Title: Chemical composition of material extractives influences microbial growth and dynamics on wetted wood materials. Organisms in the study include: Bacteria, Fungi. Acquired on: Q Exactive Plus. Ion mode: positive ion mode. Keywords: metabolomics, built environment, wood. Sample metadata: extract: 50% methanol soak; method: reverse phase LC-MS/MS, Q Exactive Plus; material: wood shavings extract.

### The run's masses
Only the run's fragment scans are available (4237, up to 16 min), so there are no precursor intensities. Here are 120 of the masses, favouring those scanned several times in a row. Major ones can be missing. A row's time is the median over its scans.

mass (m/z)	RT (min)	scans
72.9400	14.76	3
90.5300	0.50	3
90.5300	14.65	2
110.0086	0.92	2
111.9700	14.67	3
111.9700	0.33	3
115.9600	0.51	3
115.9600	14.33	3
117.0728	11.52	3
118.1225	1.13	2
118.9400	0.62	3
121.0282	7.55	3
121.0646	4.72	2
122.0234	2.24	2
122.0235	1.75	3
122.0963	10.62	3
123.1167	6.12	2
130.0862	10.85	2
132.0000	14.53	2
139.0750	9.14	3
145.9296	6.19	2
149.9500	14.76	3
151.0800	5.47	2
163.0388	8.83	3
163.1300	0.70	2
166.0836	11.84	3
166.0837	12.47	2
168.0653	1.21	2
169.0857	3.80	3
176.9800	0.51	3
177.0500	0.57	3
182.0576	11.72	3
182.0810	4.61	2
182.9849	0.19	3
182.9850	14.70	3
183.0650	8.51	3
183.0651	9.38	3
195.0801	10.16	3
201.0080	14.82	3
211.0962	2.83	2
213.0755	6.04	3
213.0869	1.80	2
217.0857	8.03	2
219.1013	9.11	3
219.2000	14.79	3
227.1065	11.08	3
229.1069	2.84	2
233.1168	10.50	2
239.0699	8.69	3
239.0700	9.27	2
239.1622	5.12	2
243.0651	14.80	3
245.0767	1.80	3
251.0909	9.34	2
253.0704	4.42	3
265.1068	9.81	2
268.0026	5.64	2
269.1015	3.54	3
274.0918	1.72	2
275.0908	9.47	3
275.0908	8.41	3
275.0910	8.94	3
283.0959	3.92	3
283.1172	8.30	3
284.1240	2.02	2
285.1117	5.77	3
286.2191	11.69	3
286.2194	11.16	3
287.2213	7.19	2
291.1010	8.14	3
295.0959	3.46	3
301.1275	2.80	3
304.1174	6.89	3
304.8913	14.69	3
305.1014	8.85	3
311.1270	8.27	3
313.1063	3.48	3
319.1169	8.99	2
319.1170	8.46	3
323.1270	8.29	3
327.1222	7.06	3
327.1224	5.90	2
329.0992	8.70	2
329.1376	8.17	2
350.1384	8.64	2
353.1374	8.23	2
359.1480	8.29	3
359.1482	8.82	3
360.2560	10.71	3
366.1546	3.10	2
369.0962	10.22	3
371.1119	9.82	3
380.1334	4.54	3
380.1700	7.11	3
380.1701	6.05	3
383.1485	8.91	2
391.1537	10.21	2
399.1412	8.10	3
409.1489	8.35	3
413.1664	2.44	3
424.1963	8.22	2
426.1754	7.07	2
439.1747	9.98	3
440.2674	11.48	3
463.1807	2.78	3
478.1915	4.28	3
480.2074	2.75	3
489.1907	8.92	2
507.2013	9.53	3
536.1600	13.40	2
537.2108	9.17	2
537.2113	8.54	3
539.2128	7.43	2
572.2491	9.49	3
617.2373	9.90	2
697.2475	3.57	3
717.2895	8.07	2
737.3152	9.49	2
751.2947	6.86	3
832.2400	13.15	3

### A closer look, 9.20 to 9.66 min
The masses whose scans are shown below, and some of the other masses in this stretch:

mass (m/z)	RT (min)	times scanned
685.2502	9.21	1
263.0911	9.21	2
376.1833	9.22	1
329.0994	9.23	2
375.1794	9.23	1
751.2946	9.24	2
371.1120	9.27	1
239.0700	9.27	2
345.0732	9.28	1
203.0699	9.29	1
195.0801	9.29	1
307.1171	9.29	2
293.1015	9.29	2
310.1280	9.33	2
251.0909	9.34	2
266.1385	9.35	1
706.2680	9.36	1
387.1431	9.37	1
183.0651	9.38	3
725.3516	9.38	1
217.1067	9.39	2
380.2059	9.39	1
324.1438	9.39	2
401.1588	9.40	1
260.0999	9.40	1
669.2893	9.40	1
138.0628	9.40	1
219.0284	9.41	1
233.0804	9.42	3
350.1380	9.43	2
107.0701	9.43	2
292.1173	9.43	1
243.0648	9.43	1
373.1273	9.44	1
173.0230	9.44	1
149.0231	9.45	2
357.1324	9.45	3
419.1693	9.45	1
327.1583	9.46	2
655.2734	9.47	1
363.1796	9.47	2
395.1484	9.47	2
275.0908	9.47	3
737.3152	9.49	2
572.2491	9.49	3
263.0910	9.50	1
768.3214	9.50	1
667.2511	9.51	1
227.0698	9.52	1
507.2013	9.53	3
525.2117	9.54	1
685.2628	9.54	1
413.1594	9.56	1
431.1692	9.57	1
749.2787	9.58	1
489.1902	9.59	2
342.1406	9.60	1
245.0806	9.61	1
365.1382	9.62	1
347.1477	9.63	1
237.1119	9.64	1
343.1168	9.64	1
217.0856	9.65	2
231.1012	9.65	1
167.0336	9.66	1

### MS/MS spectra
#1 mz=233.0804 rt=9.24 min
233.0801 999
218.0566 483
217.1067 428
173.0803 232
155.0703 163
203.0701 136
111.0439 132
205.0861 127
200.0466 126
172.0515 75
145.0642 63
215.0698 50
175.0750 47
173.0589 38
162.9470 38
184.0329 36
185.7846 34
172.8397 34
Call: The ion is C13H13O4+. A better scan would help confirm this. Confidence 0.95.
Fragment ions: 111.0439 = C6H7O2+; 145.0642 = C10H9O+ (C3H4O3 lost); 173.0589 = C11H9O2+ (C2H4O2 lost); 175.0750 = C11H11O2+ (C2H2O2 lost); 203.0701 = C12H11O3+ (CH2O lost); 205.0861 = C12H13O3+ (CO lost); 215.0698 = C13H11O3+ (H2O lost); 233.0801 = precursor

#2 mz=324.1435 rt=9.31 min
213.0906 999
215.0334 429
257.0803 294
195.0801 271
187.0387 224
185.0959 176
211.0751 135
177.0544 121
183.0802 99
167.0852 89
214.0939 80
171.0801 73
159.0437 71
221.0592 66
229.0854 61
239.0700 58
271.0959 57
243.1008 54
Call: Ion C16H22NO6+, likely [M+NH4]+ of C16H18O6; structure open. Confidence 0.99.
Fragment ions: 159.0437 = C10H7O2+; 167.0852 = C13H11+; 171.0801 = C12H11O+; 177.0544 = C10H9O3+; 183.0802 = C13H11O+; 185.0959 = C13H13O+; 195.0801 = C14H11O+; 211.0751 = C14H11O2+; 213.0906 = C14H13O2+; 221.0592 = C15H9O2+; 229.0854 = C14H13O3+; 239.0700 = C15H11O3+; 243.1008 = C15H15O3+; 257.0803 = C15H13O4+; 271.0959 = C16H15O4+ (2 H2O + NH3 lost)

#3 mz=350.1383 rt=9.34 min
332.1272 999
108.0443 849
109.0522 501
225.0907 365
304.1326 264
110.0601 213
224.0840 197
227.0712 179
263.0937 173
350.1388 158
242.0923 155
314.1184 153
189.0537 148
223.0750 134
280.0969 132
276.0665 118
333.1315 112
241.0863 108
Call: The ion is C21H20NO4+. Confidence 0.91.
Fragment ions: 108.0443 = C6H6NO+; 110.0601 = C6H8NO+; 189.0537 = C11H9O3+; 223.0750 = C15H11O2+; 225.0907 = C15H13O2+; 227.0712 = C14H11O3+; 241.0863 = C15H13O3+; 276.0665 = C17H10NO3+ (C4H10O lost); 280.0969 = C17H14NO3+ (C4H6O lost); 304.1326 = C20H18NO2+ (CH2O2 lost); 314.1184 = C21H16NO2+ (2 H2O lost); 332.1272 = C21H18NO3+ (H2O lost); 350.1388 = precursor

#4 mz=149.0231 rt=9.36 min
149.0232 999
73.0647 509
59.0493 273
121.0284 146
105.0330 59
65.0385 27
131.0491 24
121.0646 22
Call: Tentative composition C8H5O3+. A better scan would help confirm this.

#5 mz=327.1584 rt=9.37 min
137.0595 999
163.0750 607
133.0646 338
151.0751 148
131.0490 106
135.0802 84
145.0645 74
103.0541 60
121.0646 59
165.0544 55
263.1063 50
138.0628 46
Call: The ion is C20H23O4+. Confidence 1.00.
Fragment ions: 103.0541 = C8H7+; 121.0646 = C8H9O+; 131.0490 = C9H7O+; 133.0646 = C9H9O+; 135.0802 = C9H11O+; 137.0595 = C8H9O2+; 145.0645 = C10H9O+; 151.0751 = C9H11O2+; 163.0750 = C10H11O2+; 165.0544 = C9H9O3+; 263.1063 = C18H15O2+

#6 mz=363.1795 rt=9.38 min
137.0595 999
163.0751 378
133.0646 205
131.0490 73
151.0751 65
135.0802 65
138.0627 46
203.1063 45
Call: [M+H]+ of C20H26O6. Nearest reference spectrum Secoisolariciresinol, COc1cc(CC(CO)C(CO)Cc2ccc(O)c(OC)c2)ccc1O; the fit is partial, so an isomer is as likely. Class: Dibenzylbutane lignans.
Fragment ions: 131.0490 = C9H7O+; 133.0646 = C9H9O+; 135.0802 = C9H11O+; 137.0595 = C8H9O2+; 151.0751 = C9H11O2+; 163.0751 = C10H11O2+; 203.1063 = C13H15O2+

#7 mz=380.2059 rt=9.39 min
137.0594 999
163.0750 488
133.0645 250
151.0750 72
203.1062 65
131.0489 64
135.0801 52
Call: Elutes with scan 6, and together they fit one molecule, C20H26O6, as [M+H]+ there and [M+NH4]+ here. [M+NH4]+ of C20H26O6; a weak lead is Secoisolariciresinol, COc1cc(CC(CO)C(CO)Cc2ccc(O)c(OC)c2)ccc1O or something close to it. Confidence 0.60. Likely class: Dibenzylbutane lignans.
Fragment ions: 131.0489 = C9H7O+; 133.0645 = C9H9O+; 135.0801 = C9H11O+; 137.0594 = C8H9O2+; 151.0750 = C9H11O2+; 163.0750 = C10H11O2+; 203.1062 = C13H15O2+
Structure candidates for C20H26O6 [M+NH4]+, most likely first: Secoisolariciresinol, COc1cc(CC(CO)C(CO)Cc2ccc(O)c(OC)c2)ccc1O 0.23; Tetrahydrodehydrodiconiferyl alcohol, COc1cc(CC(CO)c2cc(CCCO)cc(OC)c2O)ccc1O 0.04; none of these 0.73

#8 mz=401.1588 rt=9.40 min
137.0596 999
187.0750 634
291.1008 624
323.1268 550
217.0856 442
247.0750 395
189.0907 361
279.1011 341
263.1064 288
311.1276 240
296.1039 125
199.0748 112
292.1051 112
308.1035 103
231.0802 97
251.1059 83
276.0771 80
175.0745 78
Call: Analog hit: pinoresinol | COc1cc(C2OCC3C(c4ccc(O)c(OC)c4)OCC23)ccc1O | [M+H]+ | delta +42.0106 | +C2H2O. That gives C22H24O7 ([M+H]+). Treat the relationship as a lead only.
Fragment ions: 137.0596 = C8H9O2+; 175.0745 = C11H11O2+; 187.0750 = C12H11O2+; 189.0907 = C12H13O2+; 199.0748 = C13H11O2+; 217.0856 = C13H13O3+; 251.1059 = C17H15O2+; 263.1064 = C18H15O2+; 279.1011 = C18H15O3+; 291.1008 = C19H15O3+; 311.1276 = C19H19O4+ (C3H6O3 lost); 323.1268 = C20H19O4+ (C2H6O3 lost)

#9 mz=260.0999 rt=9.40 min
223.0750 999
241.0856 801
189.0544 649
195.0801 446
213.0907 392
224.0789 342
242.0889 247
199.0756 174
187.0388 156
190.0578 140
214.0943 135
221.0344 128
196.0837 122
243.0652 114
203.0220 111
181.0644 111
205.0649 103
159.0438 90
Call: Probably not a sample metabolite as such: calcium adduct ion, CaC10H22NO2S+. Confidence 0.81.

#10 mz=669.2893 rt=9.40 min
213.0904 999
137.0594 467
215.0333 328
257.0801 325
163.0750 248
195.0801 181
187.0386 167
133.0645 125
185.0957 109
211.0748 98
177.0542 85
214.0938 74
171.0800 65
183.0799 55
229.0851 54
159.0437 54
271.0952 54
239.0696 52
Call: Ranked ion formulas (unconfirmed): C36H45O12+, score 0.18. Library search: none.

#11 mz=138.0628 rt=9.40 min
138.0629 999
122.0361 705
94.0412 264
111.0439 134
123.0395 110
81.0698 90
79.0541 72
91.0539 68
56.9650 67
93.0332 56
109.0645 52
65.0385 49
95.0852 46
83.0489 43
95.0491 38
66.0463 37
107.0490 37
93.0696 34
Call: No confident formula. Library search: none.

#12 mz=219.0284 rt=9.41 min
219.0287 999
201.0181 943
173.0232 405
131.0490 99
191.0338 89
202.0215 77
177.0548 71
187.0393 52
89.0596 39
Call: Tentative composition C11H7O5+. Confidence 0.83.
Fragment ions: 131.0490 = C9H7O+ (C2O4 lost); 191.0338 = C10H7O4+ (CO lost); 219.0287 = precursor

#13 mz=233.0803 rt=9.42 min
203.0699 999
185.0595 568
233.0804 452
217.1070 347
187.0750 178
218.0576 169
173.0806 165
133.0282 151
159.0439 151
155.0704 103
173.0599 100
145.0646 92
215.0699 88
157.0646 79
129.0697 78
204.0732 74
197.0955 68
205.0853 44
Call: The ion is C13H13O4+. Confidence 0.97.
Fragment ions: 129.0697 = C10H9+; 133.0282 = C8H5O2+; 145.0646 = C10H9O+ (C3H4O3 lost); 157.0646 = C11H9O+ (C2H4O3 lost); 159.0439 = C10H7O2+ (C3H6O2 lost); 173.0599 = C11H9O2+ (C2H4O2 lost); 185.0595 = C12H9O2+ (CH4O2 lost); 187.0750 = C12H11O2+ (CH2O2 lost); 203.0699 = C12H11O3+ (CH2O lost); 205.0853 = C12H13O3+ (CO lost); 215.0699 = C13H11O3+ (H2O lost); 233.0804 = precursor

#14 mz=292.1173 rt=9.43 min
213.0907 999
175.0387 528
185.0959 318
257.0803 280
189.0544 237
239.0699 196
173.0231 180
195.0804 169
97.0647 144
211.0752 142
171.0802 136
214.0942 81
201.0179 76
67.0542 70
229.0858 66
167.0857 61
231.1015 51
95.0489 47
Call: Ion C15H18NO5+, likely [M+NH4]+ of C15H14O5; structure open. Confidence 0.89.
Fragment ions: 67.0542 = C5H7+; 95.0489 = C6H7O+; 97.0647 = C6H9O+; 167.0857 = C13H11+; 171.0802 = C12H11O+; 175.0387 = C10H7O3+; 185.0959 = C13H13O+; 189.0544 = C11H9O3+; 195.0804 = C14H11O+; 211.0752 = C14H11O2+; 213.0907 = C14H13O2+ (CH5NO3 lost); 229.0858 = C14H13O3+ (CH5NO2 lost); 231.1015 = C14H15O3+ (CH3NO2 lost); 239.0699 = C15H11O3+ (2 H2O + NH3 lost); 257.0803 = C15H13O4+ (H2O + NH3 lost)

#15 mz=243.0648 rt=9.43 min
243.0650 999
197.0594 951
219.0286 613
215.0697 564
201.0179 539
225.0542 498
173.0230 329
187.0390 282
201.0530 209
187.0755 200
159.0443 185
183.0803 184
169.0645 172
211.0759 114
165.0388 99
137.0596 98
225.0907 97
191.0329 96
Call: The ion is C14H11O4+. Confidence 1.00.
Fragment ions: 159.0443 = C10H7O2+ (C4H4O2 lost); 169.0645 = C12H9O+ (C2H2O3 lost); 187.0390 = C11H7O3+ (C3H4O lost); 187.0755 = C12H11O2+ (C2O2 lost); 191.0329 = C10H7O4+ (C4H4 lost); 197.0594 = C13H9O2+ (CH2O2 lost); 201.0530 = C12H9O3+ (C2H2O lost); 215.0697 = C13H11O3+ (CO lost); 225.0542 = C14H9O3+ (H2O lost); 243.0650 = precursor

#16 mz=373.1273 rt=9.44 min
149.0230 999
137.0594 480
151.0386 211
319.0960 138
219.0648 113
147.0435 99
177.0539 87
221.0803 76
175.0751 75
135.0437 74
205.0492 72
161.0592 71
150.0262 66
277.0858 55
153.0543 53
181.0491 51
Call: Ion C20H21O7+, likely [M+H]+ of C20H20O7; structure open. Confidence 0.82.
Fragment ions: 135.0437 = C8H7O2+; 137.0594 = C8H9O2+; 147.0435 = C9H7O2+; 149.0230 = C8H5O3+; 151.0386 = C8H7O3+; 153.0543 = C8H9O3+; 161.0592 = C10H9O2+; 175.0751 = C11H11O2+; 177.0539 = C10H9O3+; 181.0491 = C9H9O4+; 205.0492 = C11H9O4+; 219.0648 = C12H11O4+; 221.0803 = C12H13O4+; 277.0858 = C18H13O3+; 319.0960 = C20H15O4+ (3 H2O lost)

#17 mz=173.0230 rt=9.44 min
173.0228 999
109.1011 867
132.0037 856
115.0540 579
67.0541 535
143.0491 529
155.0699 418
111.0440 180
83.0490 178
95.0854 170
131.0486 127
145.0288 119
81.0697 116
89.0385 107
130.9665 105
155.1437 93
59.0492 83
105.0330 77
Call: Tentative composition C10H5O3+. Possibly formed in the source. Some main peaks are unassigned, so the spectrum may be mixed.

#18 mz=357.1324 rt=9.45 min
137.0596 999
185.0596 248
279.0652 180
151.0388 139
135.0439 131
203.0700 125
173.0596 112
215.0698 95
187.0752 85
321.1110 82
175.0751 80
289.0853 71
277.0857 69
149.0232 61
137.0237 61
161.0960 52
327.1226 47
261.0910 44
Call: Ion C20H21O6+, likely [M+H]+ of C20H20O6; structure open. Confidence 0.93.
Fragment ions: 135.0439 = C8H7O2+; 137.0237 = C7H5O3+; 137.0596 = C8H9O2+; 149.0232 = C8H5O3+; 151.0388 = C8H7O3+; 161.0960 = C11H13O+; 173.0596 = C11H9O2+; 175.0751 = C11H11O2+; 185.0596 = C12H9O2+; 187.0752 = C12H11O2+; 203.0700 = C12H11O3+; 215.0698 = C13H11O3+; 261.0910 = C18H13O2+; 277.0857 = C18H13O3+; 279.0652 = C17H11O4+; 289.0853 = C19H13O3+; 321.1110 = C20H17O4+ (2 H2O lost); 327.1226 = C19H19O5+ (CH2O lost)
Structure candidates, most likely first: Pluviatilol, COc1cc(C2OCC3C(c4ccc5c(c4)OCO5)OCC23)ccc1O as [M+H]+ 0.49; COc1ccc(C2OCC3C(c4ccc5c(c4)OCO5)OCC23)cc1O as [M+H]+ 0.17; COc1cc(C2OCC(C(O)c3ccc4c(c3)OCO4)C2CO)ccc1O as [M+H-H2O]+ 0.05; COc1cc(O)ccc1C1OCC2C(c3ccc4c(c3)OCO4)OCC12 as [M+H]+ 0.03; COc1cc(C2OCC3(c4ccc5c(c4)OCO5)COCC23)ccc1O as [M+H]+ 0.03; none of these 0.23

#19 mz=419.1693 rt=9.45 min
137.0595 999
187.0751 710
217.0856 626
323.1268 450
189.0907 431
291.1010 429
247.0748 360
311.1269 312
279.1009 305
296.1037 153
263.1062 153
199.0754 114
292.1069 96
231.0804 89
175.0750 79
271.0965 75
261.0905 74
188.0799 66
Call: Ion C22H27O8+, likely [M+H]+ of C22H26O8; structure open. Confidence 0.96.
Fragment ions: 137.0595 = C8H9O2+; 175.0750 = C11H11O2+; 187.0751 = C12H11O2+; 189.0907 = C12H13O2+; 199.0754 = C13H11O2+; 217.0856 = C13H13O3+; 271.0965 = C16H15O4+; 291.1010 = C19H15O3+; 311.1269 = C19H19O4+; 323.1268 = C20H19O4+
Structure candidates for C22H26O8 [M+H]+, most likely first: Olivil monoacetate, COc1cc(CC2(O)COC(c3ccc(O)c(OC)c3)C2COC(C)=O)ccc1O 0.15; none of these 0.85

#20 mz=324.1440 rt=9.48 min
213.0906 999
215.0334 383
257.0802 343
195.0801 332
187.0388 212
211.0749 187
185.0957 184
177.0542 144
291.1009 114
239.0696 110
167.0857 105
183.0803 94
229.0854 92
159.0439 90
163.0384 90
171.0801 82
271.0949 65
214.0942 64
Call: Ion C16H22NO6+, likely [M+NH4]+ of C16H18O6; structure open. Confidence 0.99.
Fragment ions: 159.0439 = C10H7O2+; 163.0384 = C9H7O3+; 167.0857 = C13H11+; 171.0801 = C12H11O+; 177.0542 = C10H9O3+; 183.0803 = C13H11O+; 185.0957 = C13H13O+; 195.0801 = C14H11O+; 211.0749 = C14H11O2+; 213.0906 = C14H13O2+; 229.0854 = C14H13O3+; 239.0696 = C15H11O3+; 257.0802 = C15H13O4+; 271.0949 = C16H15O4+ (2 H2O + NH3 lost)

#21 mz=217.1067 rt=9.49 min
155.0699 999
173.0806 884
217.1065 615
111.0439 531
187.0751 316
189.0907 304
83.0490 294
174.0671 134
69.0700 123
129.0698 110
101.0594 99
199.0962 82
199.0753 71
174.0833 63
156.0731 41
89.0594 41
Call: Tentatively Lactone G (AA-DEG), O=C1CCCCC(=O)OCCOCCO1 (C10H16O5, [M+H]+). Confidence 0.60.
Fragment ions: 69.0700 = C5H9+; 83.0490 = C5H7O+; 89.0594 = C4H9O2+; 101.0594 = C5H9O2+; 111.0439 = C6H7O2+; 155.0699 = C8H11O3+ (C2H6O2 lost); 173.0806 = C8H13O4+ (C2H4O lost); 199.0962 = C10H15O4+ (H2O lost); 217.1065 = precursor
Structure candidates for C10H16O5 [M+H]+, most likely first: Lactone G (AA-DEG), O=C1CCCCC(=O)OCCOCCO1 0.60; none of these 0.40

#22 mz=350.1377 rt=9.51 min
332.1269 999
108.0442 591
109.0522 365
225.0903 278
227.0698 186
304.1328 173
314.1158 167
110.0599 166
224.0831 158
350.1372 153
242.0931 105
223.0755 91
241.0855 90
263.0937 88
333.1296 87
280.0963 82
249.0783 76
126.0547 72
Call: The ion is C21H20NO4+. Confidence 0.91.
Fragment ions: 108.0442 = C6H6NO+; 110.0599 = C6H8NO+; 126.0547 = C6H8NO2+; 223.0755 = C15H11O2+; 225.0903 = C15H13O2+; 227.0698 = C14H11O3+; 241.0855 = C15H13O3+; 280.0963 = C17H14NO3+ (C4H6O lost); 304.1328 = C20H18NO2+ (CH2O2 lost); 314.1158 = C21H16NO2+ (2 H2O lost); 332.1269 = C21H18NO3+ (H2O lost); 350.1372 = precursor

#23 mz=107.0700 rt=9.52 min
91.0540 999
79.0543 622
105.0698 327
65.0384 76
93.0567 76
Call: The ion is C4H11O3+. A better scan would help confirm this. Some main peaks are unassigned, so the spectrum may be mixed.

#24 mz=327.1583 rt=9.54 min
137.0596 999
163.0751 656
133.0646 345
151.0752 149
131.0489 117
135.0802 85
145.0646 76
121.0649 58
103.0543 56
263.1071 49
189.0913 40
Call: Elutes with scan 6, and together they fit one molecule, C20H26O6, as [M+H]+ there and [M+H-2H2O]+ here. So this ion is probably C20H23O4+.
Fragment ions: 103.0543 = C8H7+; 121.0649 = C8H9O+; 131.0489 = C9H7O+; 133.0646 = C9H9O+; 135.0802 = C9H11O+; 137.0596 = C8H9O2+; 145.0646 = C10H9O+; 151.0752 = C9H11O2+; 163.0751 = C10H11O2+; 189.0913 = C12H13O2+; 263.1071 = C18H15O2+

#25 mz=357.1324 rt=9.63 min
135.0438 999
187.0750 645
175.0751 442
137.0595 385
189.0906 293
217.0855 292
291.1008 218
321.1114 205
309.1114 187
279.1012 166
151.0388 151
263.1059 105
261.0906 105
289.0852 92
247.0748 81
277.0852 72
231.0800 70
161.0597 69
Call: Ion C20H21O6+, likely [M+H]+ of C20H20O6; structure open. Confidence 0.97.
Fragment ions: 135.0438 = C8H7O2+; 137.0595 = C8H9O2+; 151.0388 = C8H7O3+; 161.0597 = C10H9O2+; 175.0751 = C11H11O2+; 187.0750 = C12H11O2+; 189.0906 = C12H13O2+; 217.0855 = C13H13O3+; 231.0800 = C17H11O+; 247.0748 = C17H11O2+; 261.0906 = C18H13O2+; 263.1059 = C18H15O2+ (C2H6O4 lost); 277.0852 = C18H13O3+; 279.1012 = C18H15O3+ (C2H6O3 lost); 289.0852 = C19H13O3+; 291.1008 = C19H15O3+; 309.1114 = C19H17O4+ (CH4O2 lost); 321.1114 = C20H17O4+ (2 H2O lost)
Structure candidates for C20H20O6 [M+H]+, most likely first: Pluviatilol, COc1cc(C2OCC3C(c4ccc5c(c4)OCO5)OCC23)ccc1O 0.17; COc1cc(C2OCC3(c4ccc5c(c4)OCO5)COCC23)ccc1O 0.04; COc1ccc(C2OCC3C(c4ccc5c(c4)OCO5)OCC23)cc1O 0.04; none of these 0.75

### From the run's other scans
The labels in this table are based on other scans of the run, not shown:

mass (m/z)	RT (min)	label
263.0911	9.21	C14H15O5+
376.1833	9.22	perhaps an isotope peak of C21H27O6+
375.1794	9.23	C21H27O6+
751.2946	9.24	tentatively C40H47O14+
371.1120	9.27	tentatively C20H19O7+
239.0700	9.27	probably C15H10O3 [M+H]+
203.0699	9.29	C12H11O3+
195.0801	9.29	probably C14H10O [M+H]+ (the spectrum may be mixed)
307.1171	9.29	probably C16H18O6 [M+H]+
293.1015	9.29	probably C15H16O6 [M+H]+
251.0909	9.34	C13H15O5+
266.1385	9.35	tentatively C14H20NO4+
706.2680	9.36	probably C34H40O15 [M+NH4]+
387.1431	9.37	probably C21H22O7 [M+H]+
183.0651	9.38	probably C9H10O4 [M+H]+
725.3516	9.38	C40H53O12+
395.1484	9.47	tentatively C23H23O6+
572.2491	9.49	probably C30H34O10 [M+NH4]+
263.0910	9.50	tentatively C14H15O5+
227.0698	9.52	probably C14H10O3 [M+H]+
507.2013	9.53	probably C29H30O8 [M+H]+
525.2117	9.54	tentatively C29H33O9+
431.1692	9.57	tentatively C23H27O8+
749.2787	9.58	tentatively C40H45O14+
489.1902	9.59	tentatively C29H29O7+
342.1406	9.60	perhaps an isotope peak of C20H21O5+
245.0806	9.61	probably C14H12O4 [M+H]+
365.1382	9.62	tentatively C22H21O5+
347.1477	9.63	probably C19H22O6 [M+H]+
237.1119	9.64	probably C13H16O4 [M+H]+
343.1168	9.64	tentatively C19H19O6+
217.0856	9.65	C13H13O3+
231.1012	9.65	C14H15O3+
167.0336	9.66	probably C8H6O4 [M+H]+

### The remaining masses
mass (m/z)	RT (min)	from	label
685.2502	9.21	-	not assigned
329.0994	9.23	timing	probably [M+Na]+ of the molecule that gives 307.1171 (C16H18O6)
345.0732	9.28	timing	probably [M+K]+ of the molecule that gives 307.1171 (C16H18O6)
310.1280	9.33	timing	probably [M+NH4]+ of the molecule that gives 293.1015 (C15H16O6)
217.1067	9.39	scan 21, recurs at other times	tentatively Lactone G (AA-DEG), C10H16O5 [M+H]+, usually a lab contaminant (perhaps background, or a peak's tail)
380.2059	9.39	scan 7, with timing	probably [M+NH4]+ of the molecule that gives 363.1796 (tentatively Secoisolariciresinol or an isomer)
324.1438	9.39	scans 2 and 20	probably C16H18O6 [M+NH4]+
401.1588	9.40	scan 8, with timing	probably [M+H-H2O]+ of the molecule that gives 419.1693 (C22H26O8)
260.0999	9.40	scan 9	probably a calcium adduct ion
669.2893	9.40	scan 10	not assigned
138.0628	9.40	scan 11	not assigned
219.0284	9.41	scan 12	tentatively C11H7O5+
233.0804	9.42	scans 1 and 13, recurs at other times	probably C13H13O4+ (perhaps background, or a peak's tail)
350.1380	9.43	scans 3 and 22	C21H20NO4+
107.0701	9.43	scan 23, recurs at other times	probably C4H11O3+ (the spectrum may be mixed) (perhaps background, or a peak's tail)
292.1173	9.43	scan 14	probably C15H14O5 [M+NH4]+
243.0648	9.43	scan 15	C14H11O4+
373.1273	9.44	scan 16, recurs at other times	probably C20H20O7 [M+H]+ (perhaps background, or a peak's tail)
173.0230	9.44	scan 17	tentatively C10H5O3+ (the spectrum may be mixed)
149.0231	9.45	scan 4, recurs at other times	tentatively C8H5O3+ (perhaps background, or a peak's tail)
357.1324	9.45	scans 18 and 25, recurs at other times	probably C20H20O6 [M+H]+ (perhaps background, or a peak's tail)
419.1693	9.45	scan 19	probably C22H26O8 [M+H]+
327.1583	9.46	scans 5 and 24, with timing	probably [M+H-2H2O]+ of the molecule that gives 363.1796 (tentatively Secoisolariciresinol or an isomer)
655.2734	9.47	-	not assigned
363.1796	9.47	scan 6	tentatively Secoisolariciresinol or an isomer, C20H26O6 [M+H]+
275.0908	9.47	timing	probably [M+H]+ of the molecule that gives 292.1173 (C15H14O5)
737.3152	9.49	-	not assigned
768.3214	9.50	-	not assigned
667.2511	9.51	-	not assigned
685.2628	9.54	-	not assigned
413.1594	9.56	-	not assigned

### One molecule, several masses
- At 9.29 min, 3 masses probably come from one molecule, C16H18O6: 307.1171 [M+H]+, 329.0994 [M+Na]+ and 345.0732 [M+K]+.
- At 9.29 min, 2 masses probably come from one molecule, C15H16O6: 293.1015 [M+H]+ and 310.1280 [M+NH4]+.
- At 9.43 min, 2 masses probably come from one molecule, C15H14O5: 292.1173 [M+NH4]+ and 275.0908 [M+H]+.
- At 9.45 min, 2 masses probably come from one molecule, C22H26O8: 419.1693 [M+H]+ and 401.1588 [M+H-H2O]+.
- At 9.47 min, 3 masses probably come from one molecule, tentatively Secoisolariciresinol or an isomer (C20H26O6): 363.1796 [M+H]+, 380.2059 [M+NH4]+ and 327.1583 [M+H-2H2O]+.